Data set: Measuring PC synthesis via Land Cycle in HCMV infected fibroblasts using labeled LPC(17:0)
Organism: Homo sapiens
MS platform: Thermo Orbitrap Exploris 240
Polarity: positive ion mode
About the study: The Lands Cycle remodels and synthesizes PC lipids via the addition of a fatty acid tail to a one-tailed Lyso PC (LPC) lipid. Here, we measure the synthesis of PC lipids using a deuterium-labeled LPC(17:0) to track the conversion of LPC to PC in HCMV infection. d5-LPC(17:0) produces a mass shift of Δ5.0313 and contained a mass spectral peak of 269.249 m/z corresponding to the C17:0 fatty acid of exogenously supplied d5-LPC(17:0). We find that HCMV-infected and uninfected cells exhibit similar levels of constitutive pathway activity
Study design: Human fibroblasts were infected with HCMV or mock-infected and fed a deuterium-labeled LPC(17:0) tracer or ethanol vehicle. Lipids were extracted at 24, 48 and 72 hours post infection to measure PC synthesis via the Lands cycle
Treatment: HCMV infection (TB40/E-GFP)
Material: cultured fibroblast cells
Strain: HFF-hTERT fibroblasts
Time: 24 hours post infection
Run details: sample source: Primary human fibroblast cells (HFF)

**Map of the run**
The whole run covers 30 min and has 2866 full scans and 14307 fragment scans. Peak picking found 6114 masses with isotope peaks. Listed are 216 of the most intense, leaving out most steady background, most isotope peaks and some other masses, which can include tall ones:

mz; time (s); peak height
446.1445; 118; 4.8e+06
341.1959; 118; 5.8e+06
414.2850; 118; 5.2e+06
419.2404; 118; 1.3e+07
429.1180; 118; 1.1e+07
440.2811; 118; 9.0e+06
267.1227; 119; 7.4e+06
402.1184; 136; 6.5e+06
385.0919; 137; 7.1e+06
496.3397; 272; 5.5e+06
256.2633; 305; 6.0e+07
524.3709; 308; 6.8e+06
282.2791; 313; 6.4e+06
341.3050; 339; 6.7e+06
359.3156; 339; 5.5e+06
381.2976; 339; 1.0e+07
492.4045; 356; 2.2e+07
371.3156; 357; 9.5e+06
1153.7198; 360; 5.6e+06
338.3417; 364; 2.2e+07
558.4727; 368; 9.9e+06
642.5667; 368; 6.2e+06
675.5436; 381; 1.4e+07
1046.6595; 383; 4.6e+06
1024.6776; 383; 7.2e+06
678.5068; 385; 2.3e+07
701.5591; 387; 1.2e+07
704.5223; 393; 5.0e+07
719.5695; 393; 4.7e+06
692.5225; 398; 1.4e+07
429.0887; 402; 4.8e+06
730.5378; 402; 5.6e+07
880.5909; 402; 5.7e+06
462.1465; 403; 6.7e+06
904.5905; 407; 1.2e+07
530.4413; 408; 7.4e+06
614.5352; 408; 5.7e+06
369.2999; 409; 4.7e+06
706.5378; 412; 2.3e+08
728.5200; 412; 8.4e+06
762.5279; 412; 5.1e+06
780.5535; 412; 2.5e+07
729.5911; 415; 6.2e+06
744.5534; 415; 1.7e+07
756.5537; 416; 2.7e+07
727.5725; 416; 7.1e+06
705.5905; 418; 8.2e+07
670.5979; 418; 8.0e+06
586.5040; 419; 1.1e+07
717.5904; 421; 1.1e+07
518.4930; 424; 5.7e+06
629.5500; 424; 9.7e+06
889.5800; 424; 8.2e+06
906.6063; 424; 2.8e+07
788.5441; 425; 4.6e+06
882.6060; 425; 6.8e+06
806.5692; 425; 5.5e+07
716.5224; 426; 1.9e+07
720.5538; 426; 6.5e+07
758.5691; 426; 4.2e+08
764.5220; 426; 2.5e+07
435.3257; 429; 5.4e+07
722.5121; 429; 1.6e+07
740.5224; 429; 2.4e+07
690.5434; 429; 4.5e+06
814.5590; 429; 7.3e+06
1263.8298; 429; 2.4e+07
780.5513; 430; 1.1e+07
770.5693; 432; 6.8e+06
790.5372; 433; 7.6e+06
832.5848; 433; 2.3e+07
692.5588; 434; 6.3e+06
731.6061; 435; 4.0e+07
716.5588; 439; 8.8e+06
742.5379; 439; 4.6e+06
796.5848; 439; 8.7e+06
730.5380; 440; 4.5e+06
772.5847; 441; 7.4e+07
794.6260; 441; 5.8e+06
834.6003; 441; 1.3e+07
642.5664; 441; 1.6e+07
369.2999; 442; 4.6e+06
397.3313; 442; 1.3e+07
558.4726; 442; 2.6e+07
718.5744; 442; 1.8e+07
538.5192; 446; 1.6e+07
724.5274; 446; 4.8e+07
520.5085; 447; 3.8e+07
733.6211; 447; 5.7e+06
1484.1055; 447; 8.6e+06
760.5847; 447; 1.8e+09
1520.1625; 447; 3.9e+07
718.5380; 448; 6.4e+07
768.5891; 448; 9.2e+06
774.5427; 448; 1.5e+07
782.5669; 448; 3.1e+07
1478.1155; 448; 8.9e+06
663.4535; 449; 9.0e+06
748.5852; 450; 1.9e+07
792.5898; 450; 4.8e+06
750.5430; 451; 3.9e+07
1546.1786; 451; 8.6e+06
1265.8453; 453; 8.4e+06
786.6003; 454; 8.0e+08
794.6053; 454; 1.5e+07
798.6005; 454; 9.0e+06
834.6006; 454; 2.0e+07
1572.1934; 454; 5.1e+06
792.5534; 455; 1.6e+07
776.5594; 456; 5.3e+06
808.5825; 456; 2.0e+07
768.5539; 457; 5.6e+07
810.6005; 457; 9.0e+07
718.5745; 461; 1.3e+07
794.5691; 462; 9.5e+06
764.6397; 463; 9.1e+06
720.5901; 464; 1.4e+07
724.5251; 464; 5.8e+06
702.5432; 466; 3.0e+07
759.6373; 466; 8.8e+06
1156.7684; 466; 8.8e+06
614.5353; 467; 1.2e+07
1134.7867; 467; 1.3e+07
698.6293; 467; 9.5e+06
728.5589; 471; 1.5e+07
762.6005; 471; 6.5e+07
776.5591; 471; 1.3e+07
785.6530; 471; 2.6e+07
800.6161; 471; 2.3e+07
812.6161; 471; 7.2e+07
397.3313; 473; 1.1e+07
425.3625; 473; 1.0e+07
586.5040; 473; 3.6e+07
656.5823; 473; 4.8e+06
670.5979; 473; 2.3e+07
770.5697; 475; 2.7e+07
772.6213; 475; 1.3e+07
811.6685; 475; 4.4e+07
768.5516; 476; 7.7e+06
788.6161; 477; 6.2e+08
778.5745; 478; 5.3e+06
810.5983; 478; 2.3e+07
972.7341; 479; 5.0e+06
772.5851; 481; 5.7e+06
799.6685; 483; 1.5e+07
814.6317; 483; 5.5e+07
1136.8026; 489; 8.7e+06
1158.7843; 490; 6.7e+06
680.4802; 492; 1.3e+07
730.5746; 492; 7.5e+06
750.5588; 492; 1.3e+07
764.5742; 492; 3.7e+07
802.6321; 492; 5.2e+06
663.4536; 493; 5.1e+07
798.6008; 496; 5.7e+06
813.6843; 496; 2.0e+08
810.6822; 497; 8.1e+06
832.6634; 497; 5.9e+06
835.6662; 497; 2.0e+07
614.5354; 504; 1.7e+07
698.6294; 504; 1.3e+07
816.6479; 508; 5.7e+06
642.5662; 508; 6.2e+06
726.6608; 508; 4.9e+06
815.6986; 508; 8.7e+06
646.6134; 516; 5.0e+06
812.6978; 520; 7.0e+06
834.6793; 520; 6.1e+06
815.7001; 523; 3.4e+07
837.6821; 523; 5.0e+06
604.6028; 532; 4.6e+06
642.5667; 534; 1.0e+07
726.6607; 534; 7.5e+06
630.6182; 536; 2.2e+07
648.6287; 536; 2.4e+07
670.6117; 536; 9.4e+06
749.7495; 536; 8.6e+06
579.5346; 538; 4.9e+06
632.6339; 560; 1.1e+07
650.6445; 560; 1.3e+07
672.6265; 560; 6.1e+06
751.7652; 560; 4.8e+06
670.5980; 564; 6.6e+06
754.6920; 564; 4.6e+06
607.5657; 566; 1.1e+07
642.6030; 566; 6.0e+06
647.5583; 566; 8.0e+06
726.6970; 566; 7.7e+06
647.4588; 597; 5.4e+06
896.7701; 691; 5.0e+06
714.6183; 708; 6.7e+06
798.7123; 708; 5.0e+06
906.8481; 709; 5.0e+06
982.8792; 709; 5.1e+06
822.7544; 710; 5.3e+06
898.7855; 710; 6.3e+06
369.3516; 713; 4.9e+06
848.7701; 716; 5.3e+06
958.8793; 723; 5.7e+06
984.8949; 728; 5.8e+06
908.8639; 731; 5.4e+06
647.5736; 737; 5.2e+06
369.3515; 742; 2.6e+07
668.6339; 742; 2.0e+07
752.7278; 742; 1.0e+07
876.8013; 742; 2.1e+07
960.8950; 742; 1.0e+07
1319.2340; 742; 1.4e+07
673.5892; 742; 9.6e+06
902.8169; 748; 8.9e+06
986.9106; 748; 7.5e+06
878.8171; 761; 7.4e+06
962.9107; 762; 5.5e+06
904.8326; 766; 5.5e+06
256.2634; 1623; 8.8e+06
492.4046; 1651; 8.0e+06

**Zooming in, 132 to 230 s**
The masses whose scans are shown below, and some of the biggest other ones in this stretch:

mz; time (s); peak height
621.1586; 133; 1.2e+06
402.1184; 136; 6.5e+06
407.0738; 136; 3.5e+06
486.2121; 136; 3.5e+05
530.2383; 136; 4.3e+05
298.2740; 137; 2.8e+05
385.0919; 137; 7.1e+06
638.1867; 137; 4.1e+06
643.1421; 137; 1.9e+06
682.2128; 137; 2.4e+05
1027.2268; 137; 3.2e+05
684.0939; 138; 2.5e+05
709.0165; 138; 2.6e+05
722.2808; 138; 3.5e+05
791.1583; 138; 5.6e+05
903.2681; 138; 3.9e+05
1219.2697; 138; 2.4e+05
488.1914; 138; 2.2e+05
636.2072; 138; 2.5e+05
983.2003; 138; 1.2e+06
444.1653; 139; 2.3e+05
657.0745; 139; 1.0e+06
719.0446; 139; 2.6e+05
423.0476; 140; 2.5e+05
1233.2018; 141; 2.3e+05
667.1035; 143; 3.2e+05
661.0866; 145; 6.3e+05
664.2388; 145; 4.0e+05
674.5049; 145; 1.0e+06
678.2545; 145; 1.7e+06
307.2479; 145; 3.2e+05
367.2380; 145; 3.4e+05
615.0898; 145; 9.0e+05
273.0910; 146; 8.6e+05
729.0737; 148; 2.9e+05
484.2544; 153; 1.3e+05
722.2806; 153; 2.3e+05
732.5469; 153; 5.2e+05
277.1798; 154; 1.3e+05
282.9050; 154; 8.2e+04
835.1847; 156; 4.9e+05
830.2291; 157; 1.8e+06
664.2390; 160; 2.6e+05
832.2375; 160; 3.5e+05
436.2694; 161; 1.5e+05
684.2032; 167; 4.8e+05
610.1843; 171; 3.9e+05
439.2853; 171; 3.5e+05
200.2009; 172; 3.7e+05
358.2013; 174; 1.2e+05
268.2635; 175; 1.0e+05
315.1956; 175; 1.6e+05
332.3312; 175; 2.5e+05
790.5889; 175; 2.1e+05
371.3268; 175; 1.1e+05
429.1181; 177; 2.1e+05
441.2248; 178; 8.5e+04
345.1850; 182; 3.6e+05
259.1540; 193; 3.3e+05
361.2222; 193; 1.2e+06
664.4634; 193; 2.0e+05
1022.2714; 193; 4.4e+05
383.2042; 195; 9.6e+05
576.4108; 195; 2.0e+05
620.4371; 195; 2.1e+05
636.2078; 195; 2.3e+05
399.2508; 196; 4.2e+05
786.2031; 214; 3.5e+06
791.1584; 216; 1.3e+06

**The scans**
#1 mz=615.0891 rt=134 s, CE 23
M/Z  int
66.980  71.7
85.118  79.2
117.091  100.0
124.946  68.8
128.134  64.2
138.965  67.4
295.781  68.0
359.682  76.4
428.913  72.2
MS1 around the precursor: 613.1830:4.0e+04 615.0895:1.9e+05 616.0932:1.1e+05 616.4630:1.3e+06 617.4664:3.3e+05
Tentative composition C30H24KO12+. This ion alone may not settle the call. Much of the strong signal is not assigned to this ion.

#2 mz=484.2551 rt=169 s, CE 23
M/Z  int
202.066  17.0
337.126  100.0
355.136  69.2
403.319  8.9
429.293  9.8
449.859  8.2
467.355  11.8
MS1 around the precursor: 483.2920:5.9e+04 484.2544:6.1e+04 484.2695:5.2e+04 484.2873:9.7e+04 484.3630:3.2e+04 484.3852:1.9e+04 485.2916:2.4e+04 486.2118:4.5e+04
Tentative composition C25H34N5O5+. The spectrum may be mixed.

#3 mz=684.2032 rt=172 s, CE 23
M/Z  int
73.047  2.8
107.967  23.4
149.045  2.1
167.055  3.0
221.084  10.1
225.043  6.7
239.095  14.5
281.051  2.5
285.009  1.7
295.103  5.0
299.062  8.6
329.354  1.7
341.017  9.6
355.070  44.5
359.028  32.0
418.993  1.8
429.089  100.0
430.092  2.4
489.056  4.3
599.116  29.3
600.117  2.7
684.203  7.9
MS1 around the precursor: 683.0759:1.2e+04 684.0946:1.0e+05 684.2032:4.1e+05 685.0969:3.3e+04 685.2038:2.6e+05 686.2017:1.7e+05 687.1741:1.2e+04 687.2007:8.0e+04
Likely siloxane background ion. (p = 0.95)

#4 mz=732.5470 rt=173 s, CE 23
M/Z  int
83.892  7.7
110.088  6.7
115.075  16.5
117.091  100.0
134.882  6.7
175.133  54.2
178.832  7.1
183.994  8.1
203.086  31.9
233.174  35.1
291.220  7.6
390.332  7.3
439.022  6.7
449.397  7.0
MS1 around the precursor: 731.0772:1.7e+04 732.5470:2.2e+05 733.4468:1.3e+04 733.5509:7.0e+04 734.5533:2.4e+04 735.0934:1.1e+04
[M+NH4]+ of C36H74O13; best candidate, uncertain: PPG (12), CC(O)COC(C)COC(C)COC(C)COC(C)COC(C)COC(C)COC(C)COC(C)COC(C)COC(C)COC(C)CO. (p = 0.65).
Candidates for C36H74O13 [M+NH4]+, with the chance of each: 65% PPG (12), CC(O)COC(C)COC(C)COC(C)COC(C)COC(C)COC(C)COC(C)COC(C)COC(C)COC(C)COC(C)CO; 35% not listed
Peaks: m/z 115.075 C6H11O2+; m/z 117.091 C6H13O2+; m/z 175.133 C9H19O3+; m/z 203.086 C16H11+; m/z 233.174 C12H25O4+

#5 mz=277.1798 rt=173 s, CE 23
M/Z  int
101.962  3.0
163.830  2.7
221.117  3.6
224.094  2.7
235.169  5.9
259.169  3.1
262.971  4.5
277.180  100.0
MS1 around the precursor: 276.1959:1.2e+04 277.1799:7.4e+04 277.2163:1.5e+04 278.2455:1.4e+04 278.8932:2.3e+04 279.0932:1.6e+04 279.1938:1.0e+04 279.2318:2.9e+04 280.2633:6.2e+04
Ion formula C17H25O3+; adduct and structure open.

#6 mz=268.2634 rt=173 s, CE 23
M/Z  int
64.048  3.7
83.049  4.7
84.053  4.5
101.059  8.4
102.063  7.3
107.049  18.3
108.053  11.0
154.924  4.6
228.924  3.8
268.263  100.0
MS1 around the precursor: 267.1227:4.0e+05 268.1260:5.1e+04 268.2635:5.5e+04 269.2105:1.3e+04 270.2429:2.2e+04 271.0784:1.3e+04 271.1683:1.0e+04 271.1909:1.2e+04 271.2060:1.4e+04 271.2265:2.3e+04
Tentative composition C17H34NO+.

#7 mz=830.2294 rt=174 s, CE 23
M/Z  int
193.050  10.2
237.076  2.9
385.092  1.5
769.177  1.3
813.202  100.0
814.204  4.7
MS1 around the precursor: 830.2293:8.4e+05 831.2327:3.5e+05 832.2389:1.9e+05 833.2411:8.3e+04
[M+NH4]+ of C42H36O17; best candidate, uncertain: O=C1OCCOCCOC(=O)c2ccc(cc2)C(=O)OCCOC(=O)c2ccc(cc2)C(=O)OCCOC(=O)c2ccc(cc2)C(=O)OCCOC(=O)c2ccc1cc2. (p = 0.54).
Candidates for C42H36O17 [M+NH4]+, with the chance of each: 54% O=C1OCCOCCOC(=O)c2ccc(cc2)C(=O)OCCOC(=O)c2ccc(cc2)C(=O)OCCOC(=O)c2ccc(cc2)C(=O)OCCOC(=O)c2ccc1cc2; 46% not listed
Peaks: m/z 193.050 C10H9O4+; m/z 813.202 C42H37O17+

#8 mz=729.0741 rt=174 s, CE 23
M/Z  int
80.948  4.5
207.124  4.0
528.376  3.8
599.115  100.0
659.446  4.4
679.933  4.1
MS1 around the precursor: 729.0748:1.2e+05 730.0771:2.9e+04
Unassigned.

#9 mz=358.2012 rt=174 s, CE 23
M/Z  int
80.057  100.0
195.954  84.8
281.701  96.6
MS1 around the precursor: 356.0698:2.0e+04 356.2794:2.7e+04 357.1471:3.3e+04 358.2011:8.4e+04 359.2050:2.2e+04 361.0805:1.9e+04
Tentative composition C21H28NO4+.

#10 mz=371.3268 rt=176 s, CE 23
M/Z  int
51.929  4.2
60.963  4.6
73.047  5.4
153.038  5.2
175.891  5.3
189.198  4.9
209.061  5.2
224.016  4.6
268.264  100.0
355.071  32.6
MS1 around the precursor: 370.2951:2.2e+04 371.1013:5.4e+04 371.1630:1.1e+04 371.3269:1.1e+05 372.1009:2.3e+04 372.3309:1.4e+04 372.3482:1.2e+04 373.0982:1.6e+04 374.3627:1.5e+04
Tentative composition C21H43N2O3+. (p = 0.81).
Peaks: m/z 268.264 C17H34NO+

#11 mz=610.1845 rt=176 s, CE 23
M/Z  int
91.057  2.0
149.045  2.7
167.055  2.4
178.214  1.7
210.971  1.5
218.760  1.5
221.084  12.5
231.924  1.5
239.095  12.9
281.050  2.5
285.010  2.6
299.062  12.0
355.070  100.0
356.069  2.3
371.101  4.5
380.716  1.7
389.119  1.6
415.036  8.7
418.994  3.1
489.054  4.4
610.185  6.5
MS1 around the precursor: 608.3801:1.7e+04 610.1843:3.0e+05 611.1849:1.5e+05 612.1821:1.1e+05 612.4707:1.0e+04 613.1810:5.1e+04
Likely siloxane background ion. (p = 0.95)

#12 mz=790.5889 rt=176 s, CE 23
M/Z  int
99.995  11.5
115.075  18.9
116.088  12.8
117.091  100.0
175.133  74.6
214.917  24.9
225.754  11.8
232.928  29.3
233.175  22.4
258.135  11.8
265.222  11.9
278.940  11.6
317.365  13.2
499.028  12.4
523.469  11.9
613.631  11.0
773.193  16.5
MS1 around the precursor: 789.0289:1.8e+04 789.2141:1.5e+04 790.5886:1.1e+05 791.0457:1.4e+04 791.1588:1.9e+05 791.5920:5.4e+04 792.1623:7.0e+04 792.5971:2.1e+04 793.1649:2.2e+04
[M+NH4]+ of C39H80O14; best candidate, uncertain: CC(O)COC(C)COC(C)COC(C)COC(C)COC(C)COC(C)COC(C)COC(C)COC(C)COC(C)COC(C)COC(C)CO. (p = 0.65) The spectrum may be mixed.
Candidates for C39H80O14 [M+NH4]+, with the chance of each: 65% CC(O)COC(C)COC(C)COC(C)COC(C)COC(C)COC(C)COC(C)COC(C)COC(C)COC(C)COC(C)COC(C)CO; 35% not listed
Peaks: m/z 115.075 C6H11O2+; m/z 117.091 C6H13O2+; m/z 175.133 C9H19O3+; m/z 233.175 C12H25O4+

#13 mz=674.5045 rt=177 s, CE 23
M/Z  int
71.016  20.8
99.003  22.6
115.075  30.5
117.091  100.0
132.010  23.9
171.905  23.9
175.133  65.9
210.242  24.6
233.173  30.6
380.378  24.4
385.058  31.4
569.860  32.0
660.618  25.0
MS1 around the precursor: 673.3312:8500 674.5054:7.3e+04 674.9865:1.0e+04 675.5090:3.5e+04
Tentative composition C33H72NO12+. A better scan would help confirm this.

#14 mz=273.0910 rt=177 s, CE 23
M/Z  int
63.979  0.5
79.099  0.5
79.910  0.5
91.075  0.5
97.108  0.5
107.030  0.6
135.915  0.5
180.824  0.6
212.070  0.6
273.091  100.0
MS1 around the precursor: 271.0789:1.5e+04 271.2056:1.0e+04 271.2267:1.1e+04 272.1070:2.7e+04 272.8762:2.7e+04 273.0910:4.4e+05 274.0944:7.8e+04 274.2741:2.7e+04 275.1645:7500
Tentative composition C19H13O2+. A better scan would help confirm this.

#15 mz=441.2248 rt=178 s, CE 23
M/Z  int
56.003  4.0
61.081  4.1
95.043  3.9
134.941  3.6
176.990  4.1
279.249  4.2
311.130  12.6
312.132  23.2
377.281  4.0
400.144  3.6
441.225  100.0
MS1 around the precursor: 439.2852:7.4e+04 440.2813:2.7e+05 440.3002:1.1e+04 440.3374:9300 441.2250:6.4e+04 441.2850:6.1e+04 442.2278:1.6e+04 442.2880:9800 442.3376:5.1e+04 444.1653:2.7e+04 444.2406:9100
Tentative composition C24H34NaO6+.

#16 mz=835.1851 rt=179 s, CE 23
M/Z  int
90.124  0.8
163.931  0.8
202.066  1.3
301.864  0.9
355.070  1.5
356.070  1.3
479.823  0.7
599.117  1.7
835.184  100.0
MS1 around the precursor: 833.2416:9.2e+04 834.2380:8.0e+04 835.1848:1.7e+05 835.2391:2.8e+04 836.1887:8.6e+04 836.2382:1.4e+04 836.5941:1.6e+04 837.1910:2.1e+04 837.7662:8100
Elutes with scan 7, and the two masses fit one molecule, C42H36O17, as [M+NH4]+ there and [M+Na]+ here. So this ion is probably C42H36NaO17+.

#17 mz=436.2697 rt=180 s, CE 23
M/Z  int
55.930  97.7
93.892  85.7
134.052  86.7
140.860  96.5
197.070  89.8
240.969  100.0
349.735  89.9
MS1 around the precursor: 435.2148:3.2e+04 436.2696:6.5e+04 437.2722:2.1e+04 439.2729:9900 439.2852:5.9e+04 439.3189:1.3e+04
Tentative composition C24H38NO6+. This ion alone may not settle the call. Much of the strong signal is not assigned to this ion.

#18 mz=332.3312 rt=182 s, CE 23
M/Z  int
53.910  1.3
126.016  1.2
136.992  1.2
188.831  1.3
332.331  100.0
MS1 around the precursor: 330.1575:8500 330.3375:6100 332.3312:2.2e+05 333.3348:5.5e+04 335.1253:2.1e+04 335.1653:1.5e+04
Tentative composition C23H42N+.

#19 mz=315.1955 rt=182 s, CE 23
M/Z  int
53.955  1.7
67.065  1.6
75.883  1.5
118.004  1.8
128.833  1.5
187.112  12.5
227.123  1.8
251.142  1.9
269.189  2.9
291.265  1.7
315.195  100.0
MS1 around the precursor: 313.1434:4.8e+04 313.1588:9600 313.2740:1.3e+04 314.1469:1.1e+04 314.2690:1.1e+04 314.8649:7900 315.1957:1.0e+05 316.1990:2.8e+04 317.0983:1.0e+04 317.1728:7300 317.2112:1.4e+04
[M+H]+ of C20H26O3; best candidate, uncertain: CC(C)c1ccc2c(c1)C(=O)CC1C(C)(C(=O)O)CCCC21C. (p = 0.57). Class: Prenol lipids.
Candidates for C20H26O3 [M+H]+, with the chance of each: 57% CC(C)c1ccc2c(c1)C(=O)CC1C(C)(C(=O)O)CCCC21C; 5% CCc1c(C)ccc2c1C(=O)CC1C(C)(C(=O)O)CCCC21C; 38% not listed
Peaks: m/z 187.112 C13H15O+; m/z 269.189 C19H25O+; m/z 315.195 C20H27O3+ precursor

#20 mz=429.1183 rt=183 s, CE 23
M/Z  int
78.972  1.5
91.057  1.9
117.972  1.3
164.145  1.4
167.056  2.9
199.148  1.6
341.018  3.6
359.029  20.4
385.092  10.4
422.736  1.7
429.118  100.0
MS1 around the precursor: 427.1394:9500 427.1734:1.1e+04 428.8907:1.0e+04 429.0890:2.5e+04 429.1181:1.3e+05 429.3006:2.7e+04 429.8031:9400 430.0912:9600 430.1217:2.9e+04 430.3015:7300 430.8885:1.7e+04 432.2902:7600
Likely siloxane background ion. (p = 0.95)

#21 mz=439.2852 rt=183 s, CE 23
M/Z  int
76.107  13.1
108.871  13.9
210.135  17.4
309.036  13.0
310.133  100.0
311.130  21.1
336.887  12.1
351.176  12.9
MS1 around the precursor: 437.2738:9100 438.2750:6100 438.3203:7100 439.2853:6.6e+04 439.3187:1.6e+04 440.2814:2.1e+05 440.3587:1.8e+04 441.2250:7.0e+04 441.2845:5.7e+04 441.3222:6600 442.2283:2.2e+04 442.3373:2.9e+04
Tentative formulas, best first: C29H35N4+ 0.13.

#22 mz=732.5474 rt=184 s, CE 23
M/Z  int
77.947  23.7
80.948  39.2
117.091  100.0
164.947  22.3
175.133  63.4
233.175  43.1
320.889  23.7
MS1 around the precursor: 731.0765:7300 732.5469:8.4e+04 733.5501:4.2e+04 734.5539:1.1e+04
[M+NH4]+ of C36H74O13; best candidate, uncertain: PPG (12), CC(O)COC(C)COC(C)COC(C)COC(C)COC(C)COC(C)COC(C)COC(C)COC(C)COC(C)COC(C)CO. (p = 0.59).
Candidates for C36H74O13 [M+NH4]+, with the chance of each: 59% PPG (12), CC(O)COC(C)COC(C)COC(C)COC(C)COC(C)COC(C)COC(C)COC(C)COC(C)COC(C)COC(C)CO; 41% not listed
Peaks: m/z 117.091 C6H13O2+; m/z 175.133 C9H19O3+; m/z 233.175 C12H25O4+

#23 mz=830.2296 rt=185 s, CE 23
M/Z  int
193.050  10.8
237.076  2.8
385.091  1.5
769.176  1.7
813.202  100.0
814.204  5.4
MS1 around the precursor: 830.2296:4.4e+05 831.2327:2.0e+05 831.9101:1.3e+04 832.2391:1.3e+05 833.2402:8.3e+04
[M+NH4]+ of C42H36O17; best candidate, uncertain: O=C1OCCOCCOC(=O)c2ccc(cc2)C(=O)OCCOC(=O)c2ccc(cc2)C(=O)OCCOC(=O)c2ccc(cc2)C(=O)OCCOC(=O)c2ccc1cc2. (p = 0.54).
Candidates for C42H36O17 [M+NH4]+, with the chance of each: 54% O=C1OCCOCCOC(=O)c2ccc(cc2)C(=O)OCCOC(=O)c2ccc(cc2)C(=O)OCCOC(=O)c2ccc(cc2)C(=O)OCCOC(=O)c2ccc1cc2; 46% not listed
Peaks: m/z 193.050 C10H9O4+; m/z 813.202 C42H37O17+

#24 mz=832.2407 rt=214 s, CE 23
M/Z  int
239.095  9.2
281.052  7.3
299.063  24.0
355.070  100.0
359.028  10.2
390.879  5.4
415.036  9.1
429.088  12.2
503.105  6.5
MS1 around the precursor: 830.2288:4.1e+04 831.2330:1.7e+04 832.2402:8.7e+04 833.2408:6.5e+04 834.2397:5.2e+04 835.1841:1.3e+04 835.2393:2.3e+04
Likely siloxane background ion. (p = 0.95)

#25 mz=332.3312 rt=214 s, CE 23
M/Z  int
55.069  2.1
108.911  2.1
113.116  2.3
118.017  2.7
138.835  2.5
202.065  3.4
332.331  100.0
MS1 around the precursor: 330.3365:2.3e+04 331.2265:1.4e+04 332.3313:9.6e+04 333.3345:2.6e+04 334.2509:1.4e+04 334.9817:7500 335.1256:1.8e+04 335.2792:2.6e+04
Tentative composition C23H42N+.

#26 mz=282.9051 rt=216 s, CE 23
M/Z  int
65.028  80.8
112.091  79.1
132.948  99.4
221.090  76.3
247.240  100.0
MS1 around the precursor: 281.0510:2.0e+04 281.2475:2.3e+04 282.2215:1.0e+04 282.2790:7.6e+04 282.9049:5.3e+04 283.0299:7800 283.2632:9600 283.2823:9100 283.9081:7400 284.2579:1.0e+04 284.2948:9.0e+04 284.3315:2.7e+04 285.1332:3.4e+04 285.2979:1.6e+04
Tentative composition C8H5KO3PS2+. A better scan would help confirm this. The spectrum may be mixed.

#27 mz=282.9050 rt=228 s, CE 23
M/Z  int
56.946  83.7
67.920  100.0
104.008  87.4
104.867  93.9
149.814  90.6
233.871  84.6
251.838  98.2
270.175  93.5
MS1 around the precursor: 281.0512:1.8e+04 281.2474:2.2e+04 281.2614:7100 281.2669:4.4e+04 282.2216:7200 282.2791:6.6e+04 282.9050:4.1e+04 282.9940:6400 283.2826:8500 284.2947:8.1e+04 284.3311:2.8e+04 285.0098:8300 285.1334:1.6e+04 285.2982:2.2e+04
Likely inorganic or metal-containing ion. (p = 0.65) The spectrum may be mixed.

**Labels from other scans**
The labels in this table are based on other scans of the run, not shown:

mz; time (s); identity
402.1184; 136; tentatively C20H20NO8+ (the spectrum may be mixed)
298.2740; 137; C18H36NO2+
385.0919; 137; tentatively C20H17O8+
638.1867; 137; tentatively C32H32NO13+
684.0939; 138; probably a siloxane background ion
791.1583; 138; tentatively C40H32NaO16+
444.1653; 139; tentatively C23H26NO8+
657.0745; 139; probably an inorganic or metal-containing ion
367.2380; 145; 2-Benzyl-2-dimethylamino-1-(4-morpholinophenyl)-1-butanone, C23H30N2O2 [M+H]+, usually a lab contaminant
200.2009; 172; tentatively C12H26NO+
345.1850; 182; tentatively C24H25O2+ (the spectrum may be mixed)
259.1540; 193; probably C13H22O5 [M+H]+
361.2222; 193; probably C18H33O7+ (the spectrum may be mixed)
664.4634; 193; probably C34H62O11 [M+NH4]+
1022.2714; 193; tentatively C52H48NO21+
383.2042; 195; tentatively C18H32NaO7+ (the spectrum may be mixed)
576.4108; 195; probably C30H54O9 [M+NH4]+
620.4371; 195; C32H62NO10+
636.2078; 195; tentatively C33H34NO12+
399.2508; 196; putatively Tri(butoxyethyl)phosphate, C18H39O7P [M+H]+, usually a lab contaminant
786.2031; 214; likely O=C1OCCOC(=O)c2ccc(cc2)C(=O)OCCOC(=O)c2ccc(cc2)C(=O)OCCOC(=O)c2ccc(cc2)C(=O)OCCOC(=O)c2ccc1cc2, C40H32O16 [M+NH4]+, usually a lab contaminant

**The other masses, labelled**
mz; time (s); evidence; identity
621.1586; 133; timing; probably [M+H]+ of the molecule that gives 638.1867 (tentatively C32H28O13)
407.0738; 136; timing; probably [M+Na]+ of the molecule that gives 385.0919 (tentatively C20H16O8)
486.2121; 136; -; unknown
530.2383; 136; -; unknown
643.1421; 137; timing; probably [M+Na]+ of the molecule that gives 638.1867 (tentatively C32H28O13)
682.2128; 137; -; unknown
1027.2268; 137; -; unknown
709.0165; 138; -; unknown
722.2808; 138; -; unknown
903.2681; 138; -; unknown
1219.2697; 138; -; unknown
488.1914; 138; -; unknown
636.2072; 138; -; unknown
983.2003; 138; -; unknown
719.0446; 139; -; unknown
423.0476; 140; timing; probably [M+K]+ of the molecule that gives 385.0919 (tentatively C20H16O8)
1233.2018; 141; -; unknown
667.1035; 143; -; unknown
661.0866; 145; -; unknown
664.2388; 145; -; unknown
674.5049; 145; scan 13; tentatively C33H72NO12+
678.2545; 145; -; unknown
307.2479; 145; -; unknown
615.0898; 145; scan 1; tentatively C30H24KO12+ (the spectrum may be mixed)
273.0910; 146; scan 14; tentatively C19H13O2+
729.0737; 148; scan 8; unknown
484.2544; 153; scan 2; tentatively C25H34N5O5+ (the spectrum may be mixed)
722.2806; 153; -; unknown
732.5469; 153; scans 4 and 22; tentatively PPG (12), C36H74O13 [M+NH4]+, usually a lab contaminant
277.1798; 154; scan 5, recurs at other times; probably C17H25O3+ (perhaps background, or a peak's tail)
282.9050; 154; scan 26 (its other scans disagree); tentatively C8H5KO3PS2+ (the spectrum may be mixed)
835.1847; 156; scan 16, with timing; probably [M+Na]+ of the molecule that gives 830.2291 (C42H36O17), usually a lab contaminant
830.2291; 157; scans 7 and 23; tentatively O=C1OCCOCCOC(=O)c2ccc(cc2)C(=O)OCCOC(=O)c2ccc(cc2)C(=O)OCCOC(=O)c2ccc(cc2)C(=O)OCCOC(=O)c2ccc1cc2, C42H36O17 [M+NH4]+, usually a lab contaminant
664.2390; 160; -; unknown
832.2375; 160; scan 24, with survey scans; probably an isotope peak of 830.2291
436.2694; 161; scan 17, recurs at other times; tentatively C24H38NO6+ (the spectrum may be mixed) (perhaps background, or a peak's tail)
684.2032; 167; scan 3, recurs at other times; probably a siloxane background ion (perhaps background, or a peak's tail)
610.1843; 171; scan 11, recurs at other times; probably a siloxane background ion (perhaps background, or a peak's tail)
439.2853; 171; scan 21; unknown
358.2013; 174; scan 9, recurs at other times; tentatively C21H28NO4+ (perhaps background, or a peak's tail)
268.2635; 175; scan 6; tentatively C17H34NO+
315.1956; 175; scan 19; tentatively CC(C)c1ccc2c(c1)C(=O)CC1C(C)(C(=O)O)CCCC21C, C20H26O3 [M+H]+
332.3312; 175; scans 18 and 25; tentatively C23H42N+
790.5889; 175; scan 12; tentatively CC(O)COC(C)COC(C)COC(C)COC(C)COC(C)COC(C)COC(C)COC(C)COC(C)COC(C)COC(C)COC(C)CO, C39H80O14 [M+NH4]+ (the spectrum may be mixed), usually a lab contaminant
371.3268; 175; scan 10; tentatively C21H43N2O3+
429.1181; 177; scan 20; probably a siloxane background ion
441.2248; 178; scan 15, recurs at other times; tentatively C24H34NaO6+ (perhaps background, or a peak's tail)
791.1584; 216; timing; probably [M+Na]+ of the molecule that gives 786.2031 (C40H32O16), usually a lab contaminant

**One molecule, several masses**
- At 137 s, 3 masses probably come from one molecule, C20H16O8: 385.0919 [M+H]+, 407.0738 [M+Na]+ and 423.0476 [M+K]+.
- At 137 s, 3 masses probably come from one molecule, C32H28O13: 638.1867 [M+NH4]+, 621.1586 [M+H]+ and 643.1421 [M+Na]+.
- At 157 s, 2 masses probably come from one molecule, tentatively O=C1OCCOCCOC(=O)c2ccc(cc2)C(=O)OCCOC(=O)c2ccc(cc2)C(=O)OCCOC(=O)c2ccc(cc2)C(=O)OCCOC(=O)c2ccc1cc2 (C42H36O17), usually a lab contaminant: 830.2291 [M+NH4]+ and 835.1847 [M+Na]+.
- At 214 s, 2 masses probably come from one molecule, likely O=C1OCCOC(=O)c2ccc(cc2)C(=O)OCCOC(=O)c2ccc(cc2)C(=O)OCCOC(=O)c2ccc(cc2)C(=O)OCCOC(=O)c2ccc1cc2 (C40H32O16), usually a lab contaminant: 786.2031 [M+NH4]+ and 791.1584 [M+Na]+.